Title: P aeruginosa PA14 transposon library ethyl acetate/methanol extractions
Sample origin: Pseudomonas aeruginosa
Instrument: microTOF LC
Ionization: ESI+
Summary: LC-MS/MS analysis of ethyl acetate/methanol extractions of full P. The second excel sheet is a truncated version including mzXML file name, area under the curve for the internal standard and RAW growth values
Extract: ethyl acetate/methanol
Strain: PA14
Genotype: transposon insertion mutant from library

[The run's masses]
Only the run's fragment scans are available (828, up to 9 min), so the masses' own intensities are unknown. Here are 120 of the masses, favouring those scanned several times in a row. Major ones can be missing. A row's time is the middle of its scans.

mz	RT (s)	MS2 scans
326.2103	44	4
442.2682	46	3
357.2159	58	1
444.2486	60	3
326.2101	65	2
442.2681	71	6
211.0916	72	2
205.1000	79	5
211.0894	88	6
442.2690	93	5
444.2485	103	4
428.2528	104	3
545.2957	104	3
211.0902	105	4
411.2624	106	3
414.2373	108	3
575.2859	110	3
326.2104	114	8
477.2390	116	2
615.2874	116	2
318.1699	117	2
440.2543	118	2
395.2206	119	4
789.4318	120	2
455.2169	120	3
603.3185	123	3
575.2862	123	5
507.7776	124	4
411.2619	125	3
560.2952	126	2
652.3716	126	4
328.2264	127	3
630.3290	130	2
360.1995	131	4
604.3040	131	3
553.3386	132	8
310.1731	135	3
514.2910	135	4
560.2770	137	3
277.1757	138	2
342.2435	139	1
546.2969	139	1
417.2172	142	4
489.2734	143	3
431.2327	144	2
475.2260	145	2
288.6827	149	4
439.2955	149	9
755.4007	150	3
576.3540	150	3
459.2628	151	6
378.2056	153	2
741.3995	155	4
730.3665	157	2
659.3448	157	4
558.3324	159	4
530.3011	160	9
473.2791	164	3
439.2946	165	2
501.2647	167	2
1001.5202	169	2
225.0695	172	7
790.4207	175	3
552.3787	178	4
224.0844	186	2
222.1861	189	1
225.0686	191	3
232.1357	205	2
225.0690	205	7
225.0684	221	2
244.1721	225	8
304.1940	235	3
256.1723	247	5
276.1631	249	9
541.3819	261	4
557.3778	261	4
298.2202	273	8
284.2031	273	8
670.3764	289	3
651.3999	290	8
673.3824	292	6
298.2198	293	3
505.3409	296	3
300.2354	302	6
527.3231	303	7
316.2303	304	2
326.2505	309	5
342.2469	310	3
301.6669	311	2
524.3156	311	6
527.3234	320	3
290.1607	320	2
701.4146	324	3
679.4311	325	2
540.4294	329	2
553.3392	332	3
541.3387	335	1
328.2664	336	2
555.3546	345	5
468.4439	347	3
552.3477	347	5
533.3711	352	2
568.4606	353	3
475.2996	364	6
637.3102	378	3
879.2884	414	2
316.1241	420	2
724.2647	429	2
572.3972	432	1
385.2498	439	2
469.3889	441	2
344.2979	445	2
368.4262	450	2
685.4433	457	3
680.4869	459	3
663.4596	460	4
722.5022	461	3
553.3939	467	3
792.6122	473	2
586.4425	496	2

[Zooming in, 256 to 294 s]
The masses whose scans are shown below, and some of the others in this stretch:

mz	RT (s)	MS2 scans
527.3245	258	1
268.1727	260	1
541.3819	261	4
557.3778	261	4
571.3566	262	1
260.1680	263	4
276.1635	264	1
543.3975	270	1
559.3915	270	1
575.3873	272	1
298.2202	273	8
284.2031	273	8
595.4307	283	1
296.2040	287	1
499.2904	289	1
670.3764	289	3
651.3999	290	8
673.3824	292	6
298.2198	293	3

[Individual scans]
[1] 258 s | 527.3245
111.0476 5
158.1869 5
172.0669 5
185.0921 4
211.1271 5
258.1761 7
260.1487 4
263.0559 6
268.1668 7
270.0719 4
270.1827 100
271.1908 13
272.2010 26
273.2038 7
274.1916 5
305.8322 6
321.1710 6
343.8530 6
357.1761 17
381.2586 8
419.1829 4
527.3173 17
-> [M+Na]+ of C26H48O9; a weak lead is Rha-C10-C10, CCCCCCCC(CC(=O)O)OC(=O)CC(CCCCCCC)OC1OC(C)C(O)C(O)C1O or something close to it. This scan alone may not settle the call.
Peak formulas, by exact mass: 381.2586 = C20H38NaO5+; 527.3173 = C26H48NaO9+ (precursor)

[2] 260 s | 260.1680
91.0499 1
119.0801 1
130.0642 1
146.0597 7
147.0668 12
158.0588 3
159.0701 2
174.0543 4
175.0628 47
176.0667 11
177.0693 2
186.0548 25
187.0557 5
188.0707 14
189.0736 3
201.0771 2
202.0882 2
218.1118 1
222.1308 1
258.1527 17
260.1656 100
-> Ion C16H22NO2+, likely [M+H]+ of C16H21NO2; structure open.
Peak formulas, by exact mass: 146.0597 = C9H8NO+; 158.0588 = C10H8NO+; 174.0543 = C10H8NO2+; 188.0707 = C11H10NO2+; 202.0882 = C12H12NO2+; 260.1656 = C16H22NO2+ (precursor)
Structure candidates for C16H21NO2 [M+H]+, most likely first: 2-heptyl-3-hydroxy-4(1H)-Quinolone, CCCCCCCc1nc2ccccc2c(O)c1O 38%; something else 62%

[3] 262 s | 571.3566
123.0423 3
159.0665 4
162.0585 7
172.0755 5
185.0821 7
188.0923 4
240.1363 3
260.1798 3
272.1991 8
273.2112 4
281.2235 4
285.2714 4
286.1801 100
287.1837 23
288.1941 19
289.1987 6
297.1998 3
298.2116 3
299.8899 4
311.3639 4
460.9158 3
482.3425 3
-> Ion C36H47N2O4+, likely [2M+H]+ of C18H23NO2; structure open. This ion alone may not settle the call.
Peak formulas, by exact mass: 172.0755 = C11H10NO+; 185.0821 = C9H13O4+; 272.1991 = C18H26NO+; 286.1801 = C18H24NO2+; 288.1941 = C18H26NO2+

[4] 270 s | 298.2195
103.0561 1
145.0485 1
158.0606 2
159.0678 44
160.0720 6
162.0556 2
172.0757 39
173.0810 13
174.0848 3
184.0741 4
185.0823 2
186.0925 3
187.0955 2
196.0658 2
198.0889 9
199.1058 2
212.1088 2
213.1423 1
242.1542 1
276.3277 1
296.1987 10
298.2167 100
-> [M+H]+ of C20H27NO; a weak lead is CCCCCCCCC=CCc1cc(=O)c2ccccc2[nH]1 or something close to it.
Peak formulas, by exact mass: 158.0606 = C10H8NO+; 172.0757 = C11H10NO+; 186.0925 = C12H12NO+; 198.0889 = C13H12NO+; 212.1088 = C14H14NO+; 298.2167 = C20H28NO+ (precursor)

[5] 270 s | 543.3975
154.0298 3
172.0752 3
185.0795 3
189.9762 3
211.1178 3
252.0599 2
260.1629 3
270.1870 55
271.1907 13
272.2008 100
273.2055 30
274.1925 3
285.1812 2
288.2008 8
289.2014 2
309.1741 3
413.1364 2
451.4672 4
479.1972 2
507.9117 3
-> Tentative composition C36H51N2O2+.
Peak formulas, by exact mass: 270.1870 = C18H24NO+; 272.2008 = C18H26NO+

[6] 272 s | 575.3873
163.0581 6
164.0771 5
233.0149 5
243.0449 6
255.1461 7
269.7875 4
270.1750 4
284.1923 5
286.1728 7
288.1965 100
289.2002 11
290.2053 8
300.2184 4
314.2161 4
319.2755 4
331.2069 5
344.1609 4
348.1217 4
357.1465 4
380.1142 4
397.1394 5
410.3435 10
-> Ion C36H51N2O4+, likely [2M+H]+ of C18H25NO2; structure open. This ion alone may not settle the call.
Peak formulas, by exact mass: 288.1965 = C18H26NO2+; 319.2755 = C20H35N2O+; 331.2069 = C24H27O+; 348.1217 = C21H18NO4+; 410.3435 = C28H44NO+

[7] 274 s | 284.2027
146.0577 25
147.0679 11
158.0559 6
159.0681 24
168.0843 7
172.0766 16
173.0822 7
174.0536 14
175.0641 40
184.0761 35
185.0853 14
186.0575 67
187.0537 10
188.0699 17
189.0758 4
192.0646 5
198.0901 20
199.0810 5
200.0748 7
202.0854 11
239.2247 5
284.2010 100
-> Reads as calcium adduct ion (CaC13H30N3O+).

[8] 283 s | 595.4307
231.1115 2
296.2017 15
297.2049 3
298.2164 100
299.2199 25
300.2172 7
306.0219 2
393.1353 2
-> Tentative composition C40H55N2O2+.
Peak formulas, by exact mass: 296.2017 = C20H26NO+; 298.2164 = C20H28NO+

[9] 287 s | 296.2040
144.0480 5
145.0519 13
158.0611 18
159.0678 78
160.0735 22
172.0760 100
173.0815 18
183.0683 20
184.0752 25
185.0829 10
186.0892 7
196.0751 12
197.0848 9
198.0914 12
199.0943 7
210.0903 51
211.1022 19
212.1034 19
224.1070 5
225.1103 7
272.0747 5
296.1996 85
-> Tentative composition C20H26NO+.
Peak formulas, by exact mass: 158.0611 = C10H8NO+; 172.0760 = C11H10NO+; 184.0752 = C12H10NO+; 186.0892 = C12H12NO+; 196.0751 = C13H10NO+; 198.0914 = C13H12NO+; 210.0903 = C14H12NO+; 224.1070 = C15H14NO+; 296.1996 = C20H26NO+ (precursor)

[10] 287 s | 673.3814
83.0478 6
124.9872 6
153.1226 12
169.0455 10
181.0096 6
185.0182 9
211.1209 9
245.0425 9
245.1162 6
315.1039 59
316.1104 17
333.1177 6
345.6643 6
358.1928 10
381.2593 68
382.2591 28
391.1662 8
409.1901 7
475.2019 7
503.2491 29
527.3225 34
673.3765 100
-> Tentative composition C32H58NaO13+.
Peak formulas, by exact mass: 169.0455 = C6H10NaO4+; 181.0096 = C6H6NaO5+; 673.3765 = C32H58NaO13+ (precursor)
Structure candidates for C32H58O13 [M+Na]+, most likely first: Rha-Rha-C10-C10, CCCCCCCC(CC(=O)O)OC(=O)CC(CCCCCCC)OC1OC(C)C(O)C(O)C1OC1OC(C)C(O)C(O)C1O 39%; CCCCCCCC(CC(=O)O)OC(=O)CC(CCCCCCC)OC1OC(C)C(O)C(OC2OC(C)C(O)C(O)C2O)C1O 4%; CCCCCC(C)C(CC(=O)O)OC(=O)CC(OC1OC(C)C(O)C(O)C1OC1OC(C)C(O)C(O)C1O)C(C)CCCCC 3%; something else 54%

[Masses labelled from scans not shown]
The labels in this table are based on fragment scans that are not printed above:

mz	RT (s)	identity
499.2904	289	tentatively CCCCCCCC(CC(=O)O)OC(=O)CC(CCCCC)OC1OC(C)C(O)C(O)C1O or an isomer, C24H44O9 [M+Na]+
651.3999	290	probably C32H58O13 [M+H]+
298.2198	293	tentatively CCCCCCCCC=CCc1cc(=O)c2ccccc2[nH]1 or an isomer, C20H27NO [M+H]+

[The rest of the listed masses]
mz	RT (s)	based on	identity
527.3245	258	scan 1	tentatively Rha-C10-C10 or an isomer, C26H48O9 [M+Na]+
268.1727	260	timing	probably [M+H-H2O]+ of the molecule that gives 571.3566 (C18H23NO2)
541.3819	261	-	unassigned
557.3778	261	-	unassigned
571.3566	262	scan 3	probably C18H23NO2 [2M+H]+
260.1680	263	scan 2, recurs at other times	probably C16H21NO2 [M+H]+ (perhaps background, or a peak's tail)
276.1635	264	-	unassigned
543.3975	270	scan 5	tentatively C36H51N2O2+
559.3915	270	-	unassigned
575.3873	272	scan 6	probably C18H25NO2 [2M+H]+
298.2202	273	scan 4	tentatively CCCCCCCCC=CCc1cc(=O)c2ccccc2[nH]1 or an isomer, C20H27NO [M+H]+
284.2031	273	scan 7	probably a calcium adduct ion
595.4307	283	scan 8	tentatively C40H55N2O2+
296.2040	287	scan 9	tentatively C20H26NO+
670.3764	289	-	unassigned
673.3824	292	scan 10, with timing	probably [M+Na]+ of the molecule that gives 651.3999 (C32H58O13)

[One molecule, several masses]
- At 262 s, 2 masses probably come from one molecule, C18H23NO2: 571.3566 [2M+H]+ and 268.1727 [M+H-H2O]+.
- At 290 s, 2 masses probably come from one molecule, C32H58O13: 651.3999 [M+H]+ and 673.3824 [M+Na]+.